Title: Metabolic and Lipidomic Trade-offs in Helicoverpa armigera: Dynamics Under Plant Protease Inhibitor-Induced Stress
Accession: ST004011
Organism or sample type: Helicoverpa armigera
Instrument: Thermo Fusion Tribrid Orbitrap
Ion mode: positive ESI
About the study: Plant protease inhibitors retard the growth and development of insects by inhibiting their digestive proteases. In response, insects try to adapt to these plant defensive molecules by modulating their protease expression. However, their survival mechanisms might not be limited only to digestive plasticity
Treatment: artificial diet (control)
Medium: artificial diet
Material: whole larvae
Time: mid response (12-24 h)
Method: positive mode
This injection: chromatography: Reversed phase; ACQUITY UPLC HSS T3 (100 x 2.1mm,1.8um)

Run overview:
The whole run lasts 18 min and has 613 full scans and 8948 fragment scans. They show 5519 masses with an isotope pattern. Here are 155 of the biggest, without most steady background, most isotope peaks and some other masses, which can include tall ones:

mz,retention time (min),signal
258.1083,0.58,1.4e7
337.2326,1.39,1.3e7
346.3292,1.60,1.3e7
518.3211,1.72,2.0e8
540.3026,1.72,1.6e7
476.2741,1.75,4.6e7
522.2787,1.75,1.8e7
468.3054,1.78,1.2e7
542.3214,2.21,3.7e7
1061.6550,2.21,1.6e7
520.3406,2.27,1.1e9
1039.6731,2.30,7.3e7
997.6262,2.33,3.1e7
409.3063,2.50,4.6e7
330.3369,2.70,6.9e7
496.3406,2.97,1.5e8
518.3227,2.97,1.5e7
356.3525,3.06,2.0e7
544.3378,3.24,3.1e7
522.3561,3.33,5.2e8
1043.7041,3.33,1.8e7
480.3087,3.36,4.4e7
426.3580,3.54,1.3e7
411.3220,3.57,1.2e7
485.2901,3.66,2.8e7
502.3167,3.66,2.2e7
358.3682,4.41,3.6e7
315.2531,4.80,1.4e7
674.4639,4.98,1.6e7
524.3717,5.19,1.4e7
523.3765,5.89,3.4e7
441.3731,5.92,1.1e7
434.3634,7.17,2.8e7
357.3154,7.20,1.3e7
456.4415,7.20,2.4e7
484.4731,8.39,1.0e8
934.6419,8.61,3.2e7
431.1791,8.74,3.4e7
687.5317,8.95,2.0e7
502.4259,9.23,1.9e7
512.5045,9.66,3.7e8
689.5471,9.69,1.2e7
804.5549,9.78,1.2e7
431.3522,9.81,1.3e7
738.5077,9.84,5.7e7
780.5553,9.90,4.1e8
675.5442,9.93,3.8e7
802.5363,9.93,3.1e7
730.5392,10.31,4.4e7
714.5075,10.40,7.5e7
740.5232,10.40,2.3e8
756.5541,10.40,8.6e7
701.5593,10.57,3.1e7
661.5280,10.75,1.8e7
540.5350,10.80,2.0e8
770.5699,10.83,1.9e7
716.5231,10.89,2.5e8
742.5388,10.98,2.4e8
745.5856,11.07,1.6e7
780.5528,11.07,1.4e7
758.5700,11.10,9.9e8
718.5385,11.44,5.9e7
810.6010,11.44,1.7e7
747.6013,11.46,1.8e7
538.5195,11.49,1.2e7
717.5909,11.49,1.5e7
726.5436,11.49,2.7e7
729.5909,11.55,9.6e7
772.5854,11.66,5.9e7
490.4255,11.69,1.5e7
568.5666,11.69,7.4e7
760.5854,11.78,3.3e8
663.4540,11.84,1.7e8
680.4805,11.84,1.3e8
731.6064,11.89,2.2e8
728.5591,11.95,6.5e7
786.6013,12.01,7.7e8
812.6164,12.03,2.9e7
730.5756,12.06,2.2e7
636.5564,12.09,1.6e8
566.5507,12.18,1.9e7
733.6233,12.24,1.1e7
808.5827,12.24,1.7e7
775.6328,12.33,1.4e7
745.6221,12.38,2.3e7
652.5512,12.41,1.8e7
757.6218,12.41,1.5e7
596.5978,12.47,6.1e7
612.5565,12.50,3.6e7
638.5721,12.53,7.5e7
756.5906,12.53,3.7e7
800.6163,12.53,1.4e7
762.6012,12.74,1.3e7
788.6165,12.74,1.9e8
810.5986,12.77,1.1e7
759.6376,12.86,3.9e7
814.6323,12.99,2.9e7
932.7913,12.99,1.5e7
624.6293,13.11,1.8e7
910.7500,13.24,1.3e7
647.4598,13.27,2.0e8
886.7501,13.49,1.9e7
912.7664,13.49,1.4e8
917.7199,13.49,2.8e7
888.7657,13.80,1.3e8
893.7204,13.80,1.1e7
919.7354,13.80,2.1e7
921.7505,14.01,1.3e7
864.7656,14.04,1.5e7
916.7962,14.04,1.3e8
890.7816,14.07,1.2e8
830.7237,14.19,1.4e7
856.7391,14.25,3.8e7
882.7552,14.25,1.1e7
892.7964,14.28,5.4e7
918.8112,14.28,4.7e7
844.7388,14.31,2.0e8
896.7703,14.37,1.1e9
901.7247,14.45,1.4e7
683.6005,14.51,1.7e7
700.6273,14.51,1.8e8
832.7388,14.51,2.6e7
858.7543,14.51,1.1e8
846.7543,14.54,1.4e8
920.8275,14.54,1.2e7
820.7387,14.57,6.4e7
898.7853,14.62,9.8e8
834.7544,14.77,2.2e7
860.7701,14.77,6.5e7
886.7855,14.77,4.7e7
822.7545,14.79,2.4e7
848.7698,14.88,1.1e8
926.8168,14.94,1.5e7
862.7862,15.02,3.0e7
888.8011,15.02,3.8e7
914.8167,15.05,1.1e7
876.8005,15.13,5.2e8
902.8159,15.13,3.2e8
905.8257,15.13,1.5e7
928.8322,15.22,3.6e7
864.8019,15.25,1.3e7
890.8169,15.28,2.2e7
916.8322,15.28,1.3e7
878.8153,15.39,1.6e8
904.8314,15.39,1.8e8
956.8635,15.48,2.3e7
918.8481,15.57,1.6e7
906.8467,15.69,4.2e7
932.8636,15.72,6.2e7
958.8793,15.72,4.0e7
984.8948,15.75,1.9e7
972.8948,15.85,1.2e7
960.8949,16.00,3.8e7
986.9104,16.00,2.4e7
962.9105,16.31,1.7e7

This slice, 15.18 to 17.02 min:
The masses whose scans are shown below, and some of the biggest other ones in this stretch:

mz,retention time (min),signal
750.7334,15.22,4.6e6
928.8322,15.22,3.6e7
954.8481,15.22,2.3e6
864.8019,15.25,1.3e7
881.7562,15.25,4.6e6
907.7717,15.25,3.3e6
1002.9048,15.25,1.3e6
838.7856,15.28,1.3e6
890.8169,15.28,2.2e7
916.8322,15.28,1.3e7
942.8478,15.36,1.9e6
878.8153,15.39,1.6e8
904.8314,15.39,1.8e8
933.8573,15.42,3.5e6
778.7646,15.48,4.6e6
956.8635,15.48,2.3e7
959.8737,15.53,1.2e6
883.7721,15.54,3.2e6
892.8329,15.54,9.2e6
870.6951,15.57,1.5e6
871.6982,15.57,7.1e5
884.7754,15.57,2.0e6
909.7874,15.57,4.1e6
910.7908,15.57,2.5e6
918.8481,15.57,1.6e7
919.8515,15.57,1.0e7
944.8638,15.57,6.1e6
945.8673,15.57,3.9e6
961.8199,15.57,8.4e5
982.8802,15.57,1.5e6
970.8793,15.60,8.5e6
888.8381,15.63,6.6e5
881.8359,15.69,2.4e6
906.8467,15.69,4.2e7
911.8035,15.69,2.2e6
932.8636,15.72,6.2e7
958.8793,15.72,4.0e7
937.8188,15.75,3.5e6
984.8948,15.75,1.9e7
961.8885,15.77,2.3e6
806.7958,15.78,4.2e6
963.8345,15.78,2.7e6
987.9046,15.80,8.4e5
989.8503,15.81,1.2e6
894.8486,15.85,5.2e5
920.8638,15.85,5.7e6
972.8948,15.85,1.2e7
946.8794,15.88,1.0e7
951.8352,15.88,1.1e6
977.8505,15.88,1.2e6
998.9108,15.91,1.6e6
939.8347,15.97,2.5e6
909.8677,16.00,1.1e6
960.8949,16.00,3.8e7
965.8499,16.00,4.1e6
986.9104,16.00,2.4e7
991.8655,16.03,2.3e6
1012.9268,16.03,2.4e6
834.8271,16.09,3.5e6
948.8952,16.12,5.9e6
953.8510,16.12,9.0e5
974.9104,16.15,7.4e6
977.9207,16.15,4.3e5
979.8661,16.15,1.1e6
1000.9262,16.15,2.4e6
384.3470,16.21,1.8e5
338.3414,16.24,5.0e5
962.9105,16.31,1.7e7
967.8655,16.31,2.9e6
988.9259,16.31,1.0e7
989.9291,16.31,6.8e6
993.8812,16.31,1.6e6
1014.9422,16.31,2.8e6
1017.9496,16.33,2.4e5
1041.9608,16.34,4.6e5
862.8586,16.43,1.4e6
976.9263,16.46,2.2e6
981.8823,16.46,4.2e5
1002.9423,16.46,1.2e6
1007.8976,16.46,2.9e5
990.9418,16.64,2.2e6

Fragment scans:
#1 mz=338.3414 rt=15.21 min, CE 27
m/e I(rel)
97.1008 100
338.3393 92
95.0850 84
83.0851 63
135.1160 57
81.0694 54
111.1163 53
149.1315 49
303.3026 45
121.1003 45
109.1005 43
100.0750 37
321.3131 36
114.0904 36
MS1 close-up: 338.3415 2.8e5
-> C22H44NO+; most likely C22H43NO as [M+H]+. No structure assigned. (p = 0.96). Likely class: Fatty Acyls.
Peaks:
338.3393 = C22H44NO+ precursor
321.3131 = C22H41O+ (loss of NH3)
303.3026 = C22H39+ (loss of H2O + NH3)
149.1315 = C11H17+
135.1160 = C10H15+
121.1003 = C9H13+
114.0904 = C6H12NO+
111.1163 = C8H15+
109.1005 = C8H13+
100.0750 = C5H10NO+
97.1008 = C7H13+
95.0850 = C7H11+
83.0851 = C6H11+
81.0694 = C6H9+

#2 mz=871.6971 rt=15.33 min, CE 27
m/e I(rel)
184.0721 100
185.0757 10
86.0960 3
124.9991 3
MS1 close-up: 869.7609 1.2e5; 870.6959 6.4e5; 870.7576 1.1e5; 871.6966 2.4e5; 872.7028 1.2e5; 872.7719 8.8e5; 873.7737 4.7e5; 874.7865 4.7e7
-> [M+H]+ of PC 42:2, C50H96NO8P. What was isolated is the M+1 isotope of that ion. (p = 0.92)

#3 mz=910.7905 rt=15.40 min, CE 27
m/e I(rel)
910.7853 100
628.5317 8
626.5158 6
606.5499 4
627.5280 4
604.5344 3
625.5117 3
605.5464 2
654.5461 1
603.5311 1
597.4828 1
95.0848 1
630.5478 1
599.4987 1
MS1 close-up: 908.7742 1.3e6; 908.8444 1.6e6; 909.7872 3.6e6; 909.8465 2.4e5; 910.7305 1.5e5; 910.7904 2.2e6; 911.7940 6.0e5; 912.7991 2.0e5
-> The ion is C57H106NaO6+. What was isolated is the M+1 isotope of that ion.

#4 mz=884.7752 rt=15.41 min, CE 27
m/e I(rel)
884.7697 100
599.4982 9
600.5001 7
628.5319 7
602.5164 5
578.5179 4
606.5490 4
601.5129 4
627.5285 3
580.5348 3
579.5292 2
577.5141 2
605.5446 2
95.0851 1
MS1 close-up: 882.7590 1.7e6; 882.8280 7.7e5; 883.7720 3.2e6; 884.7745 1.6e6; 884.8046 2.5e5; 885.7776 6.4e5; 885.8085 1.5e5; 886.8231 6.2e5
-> The ion is C55H104NaO6+. What was isolated is the M+1 isotope of that ion.

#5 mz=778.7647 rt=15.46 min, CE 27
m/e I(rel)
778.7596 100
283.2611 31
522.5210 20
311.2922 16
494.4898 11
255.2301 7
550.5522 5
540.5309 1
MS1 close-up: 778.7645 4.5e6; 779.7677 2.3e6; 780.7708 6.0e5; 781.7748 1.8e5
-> Ion formula probably C50H100NO4+. (p = 0.53).
Peaks:
778.7596 = C50H100NO4+ precursor
550.5522 = C36H72NO2+
522.5210 = C34H68NO2+
494.4898 = C32H64NO2+
311.2922 = C20H39O2+
283.2611 = C18H35O2+
255.2301 = C16H31O2+

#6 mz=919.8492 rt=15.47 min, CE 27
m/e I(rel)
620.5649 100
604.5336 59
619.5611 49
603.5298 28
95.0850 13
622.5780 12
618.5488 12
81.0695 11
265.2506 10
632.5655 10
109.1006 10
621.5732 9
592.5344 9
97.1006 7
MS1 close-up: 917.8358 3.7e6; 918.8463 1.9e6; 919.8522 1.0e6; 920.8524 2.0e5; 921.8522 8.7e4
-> The ion is C58H112NO6+. What was isolated is the M+1 isotope of that ion.

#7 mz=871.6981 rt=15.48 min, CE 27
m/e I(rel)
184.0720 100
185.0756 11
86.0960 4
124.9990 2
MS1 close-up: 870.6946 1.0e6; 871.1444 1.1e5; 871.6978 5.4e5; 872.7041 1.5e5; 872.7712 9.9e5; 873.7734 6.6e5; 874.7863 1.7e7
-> [M+H]+ of PC 42:2, C50H96NO8P. What was isolated is the M+1 isotope of that ion. (p = 0.91)

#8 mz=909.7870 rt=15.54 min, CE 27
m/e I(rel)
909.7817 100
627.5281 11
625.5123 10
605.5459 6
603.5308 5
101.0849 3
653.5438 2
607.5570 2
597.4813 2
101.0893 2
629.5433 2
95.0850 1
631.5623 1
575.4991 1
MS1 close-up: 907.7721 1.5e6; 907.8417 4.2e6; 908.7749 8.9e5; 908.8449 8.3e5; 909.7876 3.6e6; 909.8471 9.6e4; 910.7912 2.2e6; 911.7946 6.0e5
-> C57H106NaO6+; most likely C57H106O6 as [M+Na]+. No structure assigned. (p = 0.97). Likely class: Glycerolipids.
Peaks:
909.7817 = C57H106NaO6+ precursor
653.5438 = C41H74NaO4+
629.5433 = C39H74NaO4+
627.5281 = C39H72NaO4+
625.5123 = C39H70NaO4+
597.4813 = C37H66NaO4+
95.0850 = C7H11+

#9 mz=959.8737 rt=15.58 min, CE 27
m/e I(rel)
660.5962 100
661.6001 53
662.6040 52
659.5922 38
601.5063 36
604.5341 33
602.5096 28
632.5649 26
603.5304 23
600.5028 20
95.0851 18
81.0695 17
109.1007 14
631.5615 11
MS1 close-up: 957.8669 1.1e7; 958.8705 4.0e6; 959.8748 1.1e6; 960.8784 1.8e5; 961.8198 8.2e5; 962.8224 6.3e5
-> Ion formula probably C60H115N2O6+. This ion alone may not settle the call. (p = 0.76).
Peaks:
662.6040 = C42H80NO4+
631.5615 = C41H75O4+
603.5304 = C39H71O4+
602.5096 = C38H68NO4+
109.1007 = C8H13+
95.0851 = C7H11+
81.0695 = C6H9+

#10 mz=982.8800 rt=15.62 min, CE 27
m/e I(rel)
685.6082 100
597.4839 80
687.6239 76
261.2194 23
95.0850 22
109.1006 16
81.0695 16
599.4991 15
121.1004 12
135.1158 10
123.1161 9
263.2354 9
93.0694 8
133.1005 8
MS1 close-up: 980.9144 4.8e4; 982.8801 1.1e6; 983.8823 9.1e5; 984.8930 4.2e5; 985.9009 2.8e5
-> [M+NH4]+ of TG 60:5, C63H112O6 (rule-based lipid annotation).
Peaks:
687.6239 = C45H83O4+
685.6082 = C45H81O4+
599.4991 = C39H67O4+
597.4839 = C39H65O4+
263.2354 = C18H31O+
261.2194 = C18H29O+
135.1158 = C10H15+
133.1005 = C10H13+
123.1161 = C9H15+
121.1004 = C9H13+
109.1006 = C8H13+
95.0850 = C7H11+
93.0694 = C7H9+
81.0695 = C6H9+

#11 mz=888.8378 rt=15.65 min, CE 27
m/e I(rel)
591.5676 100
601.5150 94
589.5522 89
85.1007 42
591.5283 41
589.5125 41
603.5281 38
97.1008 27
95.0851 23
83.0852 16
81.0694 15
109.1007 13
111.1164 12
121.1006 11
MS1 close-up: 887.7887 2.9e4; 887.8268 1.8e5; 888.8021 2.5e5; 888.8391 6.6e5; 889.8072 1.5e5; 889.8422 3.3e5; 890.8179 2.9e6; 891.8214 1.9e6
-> Ion formula probably C57H110NO5+.
Peaks:
591.5676 = C39H75O3+
589.5522 = C39H73O3+
121.1006 = C9H13+
111.1164 = C8H15+
109.1007 = C8H13+
97.1008 = C7H13+
95.0851 = C7H11+
85.1007 = C6H13+
83.0852 = C6H11+
81.0694 = C6H9+

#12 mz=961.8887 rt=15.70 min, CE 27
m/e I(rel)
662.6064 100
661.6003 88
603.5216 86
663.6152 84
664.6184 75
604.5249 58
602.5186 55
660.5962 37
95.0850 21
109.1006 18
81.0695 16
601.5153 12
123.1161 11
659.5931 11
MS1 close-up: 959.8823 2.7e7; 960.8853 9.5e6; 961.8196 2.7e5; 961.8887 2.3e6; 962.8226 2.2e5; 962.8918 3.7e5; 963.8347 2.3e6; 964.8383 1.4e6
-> The ion is C60H117N2O6+. This ion alone may not settle the call. (p = 0.97).
Peaks:
664.6184 = C42H82NO4+
662.6064 = C42H80NO4+
659.5931 = C43H79O4+
604.5249 = C38H70NO4+
123.1161 = C9H15+
109.1006 = C8H13+
95.0850 = C7H11+
81.0695 = C6H9+

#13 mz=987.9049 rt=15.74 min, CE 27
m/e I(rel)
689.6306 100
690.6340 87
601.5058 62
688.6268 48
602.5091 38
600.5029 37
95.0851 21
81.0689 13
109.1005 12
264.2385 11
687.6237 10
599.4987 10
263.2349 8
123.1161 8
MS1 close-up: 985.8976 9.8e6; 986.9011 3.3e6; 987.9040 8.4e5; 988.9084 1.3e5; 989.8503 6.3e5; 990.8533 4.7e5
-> The ion is C62H119N2O6+. This ion alone may not settle the call. (p = 0.97).
Peaks:
690.6340 = C44H84NO4+
689.6306 = C44H83NO4+•
602.5091 = C38H68NO4+
263.2349 = C18H31O+
123.1161 = C9H15+
109.1005 = C8H13+
95.0851 = C7H11+
81.0689 = C6H9+

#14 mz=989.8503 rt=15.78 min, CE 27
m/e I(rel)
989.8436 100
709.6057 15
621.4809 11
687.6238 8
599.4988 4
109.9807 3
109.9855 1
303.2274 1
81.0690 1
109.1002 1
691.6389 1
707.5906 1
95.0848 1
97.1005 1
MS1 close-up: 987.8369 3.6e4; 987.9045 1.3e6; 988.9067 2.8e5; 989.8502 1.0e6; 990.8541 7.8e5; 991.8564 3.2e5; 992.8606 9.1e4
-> C63H114NaO6+; most likely C63H114O6 as [M+Na]+. No structure assigned. (p = 0.98). Likely class: Glycerolipids.
Peaks:
989.8436 = C63H114NaO6+ precursor
709.6057 = C45H82NaO4+
707.5906 = C45H80NaO4+
621.4809 = C39H66NaO4+
303.2274 = C18H32NaO2+
109.1002 = C8H13+
97.1005 = C7H13+
95.0848 = C7H11+
81.0690 = C6H9+

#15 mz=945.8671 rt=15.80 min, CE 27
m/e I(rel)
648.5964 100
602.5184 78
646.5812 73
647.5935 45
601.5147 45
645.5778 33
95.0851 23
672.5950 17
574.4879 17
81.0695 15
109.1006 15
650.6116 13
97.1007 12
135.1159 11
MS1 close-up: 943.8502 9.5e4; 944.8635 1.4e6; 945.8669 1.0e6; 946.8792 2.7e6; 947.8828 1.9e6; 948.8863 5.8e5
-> The ion is C60H114NO6+. What was isolated is the M+1 isotope of that ion.

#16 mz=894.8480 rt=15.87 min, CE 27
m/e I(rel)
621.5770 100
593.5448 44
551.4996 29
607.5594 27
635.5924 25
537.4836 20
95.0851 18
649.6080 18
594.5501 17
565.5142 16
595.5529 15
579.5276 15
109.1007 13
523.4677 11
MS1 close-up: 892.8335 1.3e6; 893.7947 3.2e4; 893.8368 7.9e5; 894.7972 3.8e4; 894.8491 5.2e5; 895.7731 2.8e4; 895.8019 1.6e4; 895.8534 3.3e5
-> Level 3: TG 53:0 | C56H108O6 | [M+NH4]+. Sum composition; the individual chains are not resolved.
Peaks:
649.6080 = C42H81O4+
635.5924 = C41H79O4+
621.5770 = C40H77O4+
593.5448 = C38H73O4+
565.5142 = C36H69O4+
551.4996 = C35H67O4+
537.4836 = C34H65O4+
523.4677 = C33H63O4+
109.1007 = C8H13+
95.0851 = C7H11+

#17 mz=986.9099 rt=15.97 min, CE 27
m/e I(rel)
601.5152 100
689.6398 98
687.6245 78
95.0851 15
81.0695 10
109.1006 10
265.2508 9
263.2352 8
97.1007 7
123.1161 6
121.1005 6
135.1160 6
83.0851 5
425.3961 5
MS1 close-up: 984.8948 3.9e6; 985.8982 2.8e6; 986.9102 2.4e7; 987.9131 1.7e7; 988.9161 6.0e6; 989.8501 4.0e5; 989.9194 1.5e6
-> [M+NH4]+ of TG 60:3, C63H116O6 (rule-based lipid annotation). Only the total of carbons and double bonds is known.
Peaks:
689.6398 = C45H85O4+
687.6245 = C45H83O4+
601.5152 = C39H69O4+
425.3961 = C27H53O3+
265.2508 = C18H33O+
263.2352 = C18H31O+
135.1160 = C10H15+
123.1161 = C9H15+
121.1005 = C9H13+
109.1006 = C8H13+
97.1007 = C7H13+
95.0851 = C7H11+
83.0851 = C6H11+
81.0695 = C6H9+

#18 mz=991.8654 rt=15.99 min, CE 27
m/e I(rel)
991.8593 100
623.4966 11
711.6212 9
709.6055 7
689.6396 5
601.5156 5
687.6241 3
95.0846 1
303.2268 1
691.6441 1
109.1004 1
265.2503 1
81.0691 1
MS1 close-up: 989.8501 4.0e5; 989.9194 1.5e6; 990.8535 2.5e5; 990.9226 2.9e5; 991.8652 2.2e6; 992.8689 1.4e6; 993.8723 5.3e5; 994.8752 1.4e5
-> Appears at about the same time as scan 17, and the two masses fit one molecule, C63H116O6, as [M+NH4]+ there and [M+Na]+ here. The ion is then C63H116NaO6+.
Peaks:
991.8593 = C63H116NaO6+ precursor
711.6212 = C45H84NaO4+
709.6055 = C45H82NaO4+
623.4966 = C39H68NaO4+
303.2268 = C18H32NaO2+
265.2503 = C18H33O+
109.1004 = C8H13+
95.0846 = C7H11+
81.0691 = C6H9+

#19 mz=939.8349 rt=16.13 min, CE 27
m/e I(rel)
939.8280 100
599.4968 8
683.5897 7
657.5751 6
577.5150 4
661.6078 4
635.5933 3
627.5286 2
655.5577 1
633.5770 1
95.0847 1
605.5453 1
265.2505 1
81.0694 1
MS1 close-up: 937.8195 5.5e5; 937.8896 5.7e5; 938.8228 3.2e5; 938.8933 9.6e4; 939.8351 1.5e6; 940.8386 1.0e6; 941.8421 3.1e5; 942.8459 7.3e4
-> C59H112NaO6+; most likely C59H112O6 as [M+Na]+. No structure assigned. (p = 0.97). Likely class: Glycerolipids.
Peaks:
939.8280 = C59H112NaO6+ precursor
683.5897 = C43H80NaO4+
657.5751 = C41H78NaO4+
655.5577 = C41H76NaO4+
627.5286 = C39H72NaO4+
599.4968 = C37H68NaO4+
265.2505 = C18H33O+
95.0847 = C7H11+
81.0694 = C6H9+

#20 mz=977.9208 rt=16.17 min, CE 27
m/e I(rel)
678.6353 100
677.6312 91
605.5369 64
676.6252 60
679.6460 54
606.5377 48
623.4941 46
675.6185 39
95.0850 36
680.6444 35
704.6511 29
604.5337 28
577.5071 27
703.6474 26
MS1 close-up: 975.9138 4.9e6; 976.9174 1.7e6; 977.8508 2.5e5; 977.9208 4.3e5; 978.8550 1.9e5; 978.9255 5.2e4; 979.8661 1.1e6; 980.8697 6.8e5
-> The ion is C61H121N2O6+. This ion alone may not settle the call. (p = 0.98).
Peaks:
704.6511 = C45H86NO4+
678.6353 = C43H84NO4+
675.6185 = C39H83N2O6+
605.5369 = C38H71NO4+•
95.0850 = C7H11+

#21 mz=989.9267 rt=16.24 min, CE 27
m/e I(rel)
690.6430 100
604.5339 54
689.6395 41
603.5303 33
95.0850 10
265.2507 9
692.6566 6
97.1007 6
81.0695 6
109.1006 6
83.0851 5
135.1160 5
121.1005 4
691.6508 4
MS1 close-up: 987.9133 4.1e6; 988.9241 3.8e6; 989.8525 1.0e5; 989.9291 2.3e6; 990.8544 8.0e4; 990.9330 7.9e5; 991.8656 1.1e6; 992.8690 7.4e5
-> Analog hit: TG 60:2 | [M+NH4]+ | delta +0.9952 | +N -CH. So [M+NH4]+ of C62H117NO6. The scaffold is a hypothesis.
Peaks:
689.6395 = C45H85O4+
603.5303 = C39H71O4+
265.2507 = C18H33O+
135.1160 = C10H15+
121.1005 = C9H13+
109.1006 = C8H13+
97.1007 = C7H13+
95.0850 = C7H11+

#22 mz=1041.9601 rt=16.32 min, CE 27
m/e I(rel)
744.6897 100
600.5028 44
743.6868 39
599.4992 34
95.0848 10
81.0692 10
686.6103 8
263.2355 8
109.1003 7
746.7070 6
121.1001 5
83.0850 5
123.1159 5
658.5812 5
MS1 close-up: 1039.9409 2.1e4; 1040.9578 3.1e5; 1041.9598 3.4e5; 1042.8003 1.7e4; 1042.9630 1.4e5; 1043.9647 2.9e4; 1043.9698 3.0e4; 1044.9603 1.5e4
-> The ion is C67H126NO6+. What was isolated is the M+1 isotope of that ion.

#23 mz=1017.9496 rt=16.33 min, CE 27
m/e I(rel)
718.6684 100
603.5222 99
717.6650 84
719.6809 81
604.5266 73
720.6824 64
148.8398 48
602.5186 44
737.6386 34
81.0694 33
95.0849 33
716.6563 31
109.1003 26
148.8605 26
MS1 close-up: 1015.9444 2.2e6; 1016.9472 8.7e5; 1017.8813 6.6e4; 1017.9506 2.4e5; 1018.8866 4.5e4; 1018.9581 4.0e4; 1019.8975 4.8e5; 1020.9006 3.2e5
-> The ion is C64H125N2O6+. This ion alone may not settle the call. (p = 0.93).
Peaks:
737.6386 = C44H85N2O6+
720.6824 = C46H90NO4+
718.6684 = C46H88NO4+
717.6650 = C42H89N2O6+
604.5266 = C38H70NO4+
109.1003 = C8H13+
95.0849 = C7H11+
81.0694 = C6H9+

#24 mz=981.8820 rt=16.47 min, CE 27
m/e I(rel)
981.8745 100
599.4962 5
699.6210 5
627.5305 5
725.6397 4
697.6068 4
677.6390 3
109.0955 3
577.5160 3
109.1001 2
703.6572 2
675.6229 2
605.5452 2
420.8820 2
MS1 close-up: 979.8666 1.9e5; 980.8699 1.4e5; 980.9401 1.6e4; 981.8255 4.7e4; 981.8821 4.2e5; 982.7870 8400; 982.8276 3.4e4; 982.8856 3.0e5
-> Ion formula probably C62H118NaO6+.
Peaks:
981.8745 = C62H118NaO6+ precursor
725.6397 = C46H86NaO4+
703.6572 = C46H87O4+
699.6210 = C44H84NaO4+
697.6068 = C44H82NaO4+
627.5305 = C39H72NaO4+
599.4962 = C37H68NaO4+
577.5160 = C37H69O4+
109.1001 = C8H13+

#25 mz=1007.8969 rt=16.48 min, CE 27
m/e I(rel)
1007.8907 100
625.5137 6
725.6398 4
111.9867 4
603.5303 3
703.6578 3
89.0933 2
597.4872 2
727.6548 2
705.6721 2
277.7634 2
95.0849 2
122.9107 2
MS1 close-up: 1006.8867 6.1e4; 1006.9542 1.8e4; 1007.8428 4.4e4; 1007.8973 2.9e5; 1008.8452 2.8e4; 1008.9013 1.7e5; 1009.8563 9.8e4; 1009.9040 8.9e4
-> Ion formula probably C64H120NaO6+.
Peaks:
1007.8907 = C64H120NaO6+ precursor
703.6578 = C46H87O4+
625.5137 = C39H70NaO4+
95.0849 = C7H11+

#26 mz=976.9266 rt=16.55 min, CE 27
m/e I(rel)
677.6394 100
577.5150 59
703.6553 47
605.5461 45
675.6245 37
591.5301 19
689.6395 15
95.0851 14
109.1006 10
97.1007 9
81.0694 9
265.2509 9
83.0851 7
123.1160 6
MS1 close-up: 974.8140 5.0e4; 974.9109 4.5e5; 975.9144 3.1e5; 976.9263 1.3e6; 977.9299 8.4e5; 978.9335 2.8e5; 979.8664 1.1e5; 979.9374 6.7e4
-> Level 3: TG 59:1 | C62H118O6 | [M+NH4]+.
Peaks:
703.6553 = C46H87O4+
689.6395 = C45H85O4+
677.6394 = C44H85O4+
675.6245 = C44H83O4+
605.5461 = C39H73O4+
591.5301 = C38H71O4+
577.5150 = C37H69O4+
265.2509 = C18H33O+
123.1160 = C9H15+
109.1006 = C8H13+
97.1007 = C7H13+
95.0851 = C7H11+
83.0851 = C6H11+
81.0694 = C6H9+

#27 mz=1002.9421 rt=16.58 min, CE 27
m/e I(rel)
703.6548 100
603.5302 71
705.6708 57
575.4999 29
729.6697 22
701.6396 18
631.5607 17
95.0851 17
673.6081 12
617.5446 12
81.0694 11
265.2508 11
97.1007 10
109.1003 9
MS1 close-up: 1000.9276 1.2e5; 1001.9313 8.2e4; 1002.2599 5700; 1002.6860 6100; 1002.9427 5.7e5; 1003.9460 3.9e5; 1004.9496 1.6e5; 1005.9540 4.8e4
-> Level 3: TG 61:2 | C64H120O6 | [M+NH4]+.
Peaks:
729.6697 = C48H89O4+
705.6708 = C46H89O4+
703.6548 = C46H87O4+
701.6396 = C46H85O4+
673.6081 = C44H81O4+
631.5607 = C41H75O4+
617.5446 = C40H73O4+
603.5302 = C39H71O4+
575.4999 = C37H67O4+
265.2508 = C18H33O+
109.1003 = C8H13+
97.1007 = C7H13+
95.0851 = C7H11+
81.0694 = C6H9+

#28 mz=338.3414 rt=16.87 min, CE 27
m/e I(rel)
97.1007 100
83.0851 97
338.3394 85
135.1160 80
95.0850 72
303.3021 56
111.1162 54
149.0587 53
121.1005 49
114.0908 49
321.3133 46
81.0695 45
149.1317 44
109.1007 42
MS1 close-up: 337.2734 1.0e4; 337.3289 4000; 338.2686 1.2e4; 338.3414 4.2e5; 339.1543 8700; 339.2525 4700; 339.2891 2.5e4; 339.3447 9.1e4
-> The ion is C22H44NO+. (p = 1.00). Likely class: Fatty Acyls. May be an in-source fragment.
Peaks:
338.3394 = C22H44NO+ precursor
321.3133 = C22H41O+ (loss of NH3)
303.3021 = C22H39+ (loss of H2O + NH3)
149.1317 = C11H17+
135.1160 = C10H15+
121.1005 = C9H13+
114.0908 = C6H12NO+
111.1162 = C8H15+
109.1007 = C8H13+
97.1007 = C7H13+
95.0850 = C7H11+
83.0851 = C6H11+
81.0695 = C6H9+

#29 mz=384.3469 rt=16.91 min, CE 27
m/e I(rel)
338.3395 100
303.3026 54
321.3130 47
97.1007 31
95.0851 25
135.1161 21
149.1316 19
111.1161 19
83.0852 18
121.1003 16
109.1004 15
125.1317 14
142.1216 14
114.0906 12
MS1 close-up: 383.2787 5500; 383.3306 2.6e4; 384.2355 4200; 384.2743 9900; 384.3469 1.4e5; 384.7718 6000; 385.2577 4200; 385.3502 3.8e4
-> C23H46NO3+; most likely C23H45NO3 as [M+H]+. No structure assigned. (p = 0.92).
Peaks:
338.3395 = C22H44NO+ (loss of CH2O2)
321.3130 = C22H41O+ (loss of CH5NO2)
303.3026 = C22H39+
149.1316 = C11H17+
142.1216 = C8H16NO+
135.1161 = C10H15+
125.1317 = C9H17+
121.1003 = C9H13+
114.0906 = C6H12NO+
111.1161 = C8H15+
109.1004 = C8H13+
97.1007 = C7H13+
95.0851 = C7H11+
83.0852 = C6H11+

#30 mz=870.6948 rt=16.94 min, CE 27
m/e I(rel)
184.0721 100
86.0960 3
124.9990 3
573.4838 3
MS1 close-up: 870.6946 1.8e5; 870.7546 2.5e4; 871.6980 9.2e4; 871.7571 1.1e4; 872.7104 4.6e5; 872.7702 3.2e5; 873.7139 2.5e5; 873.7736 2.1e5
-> Lipid: PC 42:2 (C50H96NO8P, [M+H]+). Sum composition; the individual chains are not resolved.
Peaks:
184.0721 = C5H15NO4P+

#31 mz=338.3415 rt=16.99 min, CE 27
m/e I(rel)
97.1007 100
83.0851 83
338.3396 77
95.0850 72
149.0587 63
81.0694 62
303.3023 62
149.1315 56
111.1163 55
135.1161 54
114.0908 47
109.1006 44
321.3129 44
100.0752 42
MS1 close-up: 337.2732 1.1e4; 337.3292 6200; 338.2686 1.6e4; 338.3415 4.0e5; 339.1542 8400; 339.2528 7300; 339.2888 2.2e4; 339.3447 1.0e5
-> The ion is C22H44NO+. (p = 1.00). Likely class: Fatty Acyls.
Peaks:
338.3396 = C22H44NO+ precursor
321.3129 = C22H41O+ (loss of NH3)
303.3023 = C22H39+ (loss of H2O + NH3)
149.1315 = C11H17+
135.1161 = C10H15+
114.0908 = C6H12NO+
111.1163 = C8H15+
109.1006 = C8H13+
100.0752 = C5H10NO+
97.1007 = C7H13+
95.0850 = C7H11+
83.0851 = C6H11+
81.0694 = C6H9+

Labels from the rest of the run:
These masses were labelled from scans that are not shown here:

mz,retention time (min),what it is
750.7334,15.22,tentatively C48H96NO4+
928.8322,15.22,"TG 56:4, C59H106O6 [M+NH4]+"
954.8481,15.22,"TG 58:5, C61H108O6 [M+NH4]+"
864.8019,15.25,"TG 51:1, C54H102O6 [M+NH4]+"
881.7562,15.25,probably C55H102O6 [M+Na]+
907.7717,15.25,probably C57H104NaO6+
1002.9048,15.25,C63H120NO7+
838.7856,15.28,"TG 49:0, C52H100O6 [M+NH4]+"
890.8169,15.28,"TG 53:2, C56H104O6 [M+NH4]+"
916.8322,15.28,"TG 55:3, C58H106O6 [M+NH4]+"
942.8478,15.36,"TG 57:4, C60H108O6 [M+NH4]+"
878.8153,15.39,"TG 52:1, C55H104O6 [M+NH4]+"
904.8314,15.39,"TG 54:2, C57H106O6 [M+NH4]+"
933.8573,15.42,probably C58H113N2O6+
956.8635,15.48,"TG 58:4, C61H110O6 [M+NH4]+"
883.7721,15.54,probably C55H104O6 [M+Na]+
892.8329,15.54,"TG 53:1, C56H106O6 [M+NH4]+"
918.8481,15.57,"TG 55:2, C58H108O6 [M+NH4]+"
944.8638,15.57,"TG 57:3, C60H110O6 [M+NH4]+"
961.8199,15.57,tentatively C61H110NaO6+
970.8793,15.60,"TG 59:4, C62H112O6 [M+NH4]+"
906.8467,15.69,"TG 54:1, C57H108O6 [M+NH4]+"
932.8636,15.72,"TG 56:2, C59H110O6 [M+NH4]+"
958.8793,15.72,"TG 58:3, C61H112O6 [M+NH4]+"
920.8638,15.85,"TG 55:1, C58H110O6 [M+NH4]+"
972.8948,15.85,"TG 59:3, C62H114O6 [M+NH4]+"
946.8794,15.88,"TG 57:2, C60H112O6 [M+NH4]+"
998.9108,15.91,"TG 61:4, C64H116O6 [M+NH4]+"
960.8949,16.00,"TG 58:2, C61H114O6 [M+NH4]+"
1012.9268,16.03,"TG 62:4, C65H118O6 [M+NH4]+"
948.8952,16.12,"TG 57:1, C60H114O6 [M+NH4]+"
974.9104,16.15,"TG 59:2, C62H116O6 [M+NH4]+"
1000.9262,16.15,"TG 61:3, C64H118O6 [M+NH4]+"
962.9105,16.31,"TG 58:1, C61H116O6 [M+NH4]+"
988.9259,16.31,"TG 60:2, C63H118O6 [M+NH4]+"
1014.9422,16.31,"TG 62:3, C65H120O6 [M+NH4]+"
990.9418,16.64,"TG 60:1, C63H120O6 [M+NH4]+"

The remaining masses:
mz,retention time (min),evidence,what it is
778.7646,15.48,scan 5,tentatively C50H100NO4+
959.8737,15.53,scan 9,tentatively C60H115N2O6+
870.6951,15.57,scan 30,"PC 42:2, C50H96NO8P [M+H]+"
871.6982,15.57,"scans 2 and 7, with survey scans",probably an isotope peak of 870.6951
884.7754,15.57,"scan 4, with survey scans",probably an isotope peak of 883.7721
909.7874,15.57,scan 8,probably C57H106O6 [M+Na]+
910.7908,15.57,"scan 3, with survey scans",probably an isotope peak of 909.7874
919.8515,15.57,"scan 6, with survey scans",probably an isotope peak of 918.8481
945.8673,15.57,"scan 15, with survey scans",probably an isotope peak of 944.8638
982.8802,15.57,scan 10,"TG 60:5, C63H112O6 [M+NH4]+"
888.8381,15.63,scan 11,tentatively C57H110NO5+
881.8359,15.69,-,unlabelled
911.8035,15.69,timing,probably [M+Na]+ of the molecule that gives 906.8467 (TG 54:1)
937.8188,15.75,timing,probably [M+Na]+ of the molecule that gives 932.8636 (TG 56:2)
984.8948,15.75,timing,probably [M+NH4]+ of the molecule that gives 989.8503 (C63H114O6)
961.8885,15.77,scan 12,probably C60H117N2O6+
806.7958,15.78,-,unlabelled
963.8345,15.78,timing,probably [M+Na]+ of the molecule that gives 958.8793 (TG 58:3)
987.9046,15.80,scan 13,probably C62H119N2O6+
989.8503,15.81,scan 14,probably C63H114O6 [M+Na]+
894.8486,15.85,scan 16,"TG 53:0, C56H108O6 [M+NH4]+"
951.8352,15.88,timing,probably [M+Na]+ of the molecule that gives 946.8794 (TG 57:2)
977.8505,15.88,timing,probably [M+Na]+ of the molecule that gives 972.8948 (TG 59:3)
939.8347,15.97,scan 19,probably C59H112O6 [M+Na]+
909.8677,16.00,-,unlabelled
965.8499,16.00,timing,probably [M+Na]+ of the molecule that gives 960.8949 (TG 58:2)
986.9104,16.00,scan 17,"TG 60:3, C63H116O6 [M+NH4]+"
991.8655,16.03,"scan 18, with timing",probably [M+Na]+ of the molecule that gives 986.9104 (TG 60:3)
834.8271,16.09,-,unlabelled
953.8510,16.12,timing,probably [M+Na]+ of the molecule that gives 948.8952 (TG 57:1)
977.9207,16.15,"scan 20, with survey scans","probably an isotope peak of 974.9104, and not the ion that its scan alone suggests"
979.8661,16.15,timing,probably [M+Na]+ of the molecule that gives 974.9104 (TG 59:2)
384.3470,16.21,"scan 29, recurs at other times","probably C23H45NO3 [M+H]+ (perhaps background, or a peak's tail)"
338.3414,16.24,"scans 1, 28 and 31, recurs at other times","probably C22H43NO [M+H]+ (perhaps background, or a peak's tail)"
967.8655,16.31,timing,probably [M+Na]+ of the molecule that gives 962.9105 (TG 58:1)
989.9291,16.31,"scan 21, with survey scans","probably an isotope peak of 988.9259, and not the ion that its scan alone suggests"
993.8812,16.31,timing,probably [M+Na]+ of the molecule that gives 988.9259 (TG 60:2)
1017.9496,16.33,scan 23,probably C64H125N2O6+
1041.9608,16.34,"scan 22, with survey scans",probably an isotope peak of 1040.9581
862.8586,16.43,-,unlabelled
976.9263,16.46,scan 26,"TG 59:1, C62H118O6 [M+NH4]+"
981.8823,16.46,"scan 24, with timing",probably [M+Na]+ of the molecule that gives 976.9263 (TG 59:1)
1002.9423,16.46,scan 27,"TG 61:2, C64H120O6 [M+NH4]+"
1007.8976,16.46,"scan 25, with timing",probably [M+Na]+ of the molecule that gives 1002.9423 (TG 61:2)

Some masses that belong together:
- At 15.69 min, 2 masses probably come from one molecule, TG 54:1 (C57H108O6): 906.8467 [M+NH4]+ and 911.8035 [M+Na]+.
- At 15.72 min, 2 masses probably come from one molecule, TG 56:2 (C59H110O6): 932.8636 [M+NH4]+ and 937.8188 [M+Na]+.
- At 15.72 min, 2 masses probably come from one molecule, TG 58:3 (C61H112O6): 958.8793 [M+NH4]+ and 963.8345 [M+Na]+.
- At 15.81 min, 2 masses probably come from one molecule, C63H114O6: 989.8503 [M+Na]+ and 984.8948 [M+NH4]+.
- At 15.85 min, 2 masses probably come from one molecule, TG 59:3 (C62H114O6): 972.8948 [M+NH4]+ and 977.8505 [M+Na]+.
- At 15.88 min, 2 masses probably come from one molecule, TG 57:2 (C60H112O6): 946.8794 [M+NH4]+ and 951.8352 [M+Na]+.
- At 16.00 min, 2 masses probably come from one molecule, TG 60:3 (C63H116O6): 986.9104 [M+NH4]+ and 991.8655 [M+Na]+.
- At 16.00 min, 2 masses probably come from one molecule, TG 58:2 (C61H114O6): 960.8949 [M+NH4]+ and 965.8499 [M+Na]+.
- At 16.12 min, 2 masses probably come from one molecule, TG 57:1 (C60H114O6): 948.8952 [M+NH4]+ and 953.8510 [M+Na]+.
- At 16.15 min, 2 masses probably come from one molecule, TG 59:2 (C62H116O6): 974.9104 [M+NH4]+ and 979.8661 [M+Na]+.
- At 16.31 min, 2 masses probably come from one molecule, TG 58:1 (C61H116O6): 962.9105 [M+NH4]+ and 967.8655 [M+Na]+.
- At 16.31 min, 2 masses probably come from one molecule, TG 60:2 (C63H118O6): 988.9259 [M+NH4]+ and 993.8812 [M+Na]+.
- At 16.46 min, 2 masses probably come from one molecule, TG 59:1 (C62H118O6): 976.9263 [M+NH4]+ and 981.8823 [M+Na]+.
- At 16.46 min, 2 masses probably come from one molecule, TG 61:2 (C64H120O6): 1002.9423 [M+NH4]+ and 1007.8976 [M+Na]+.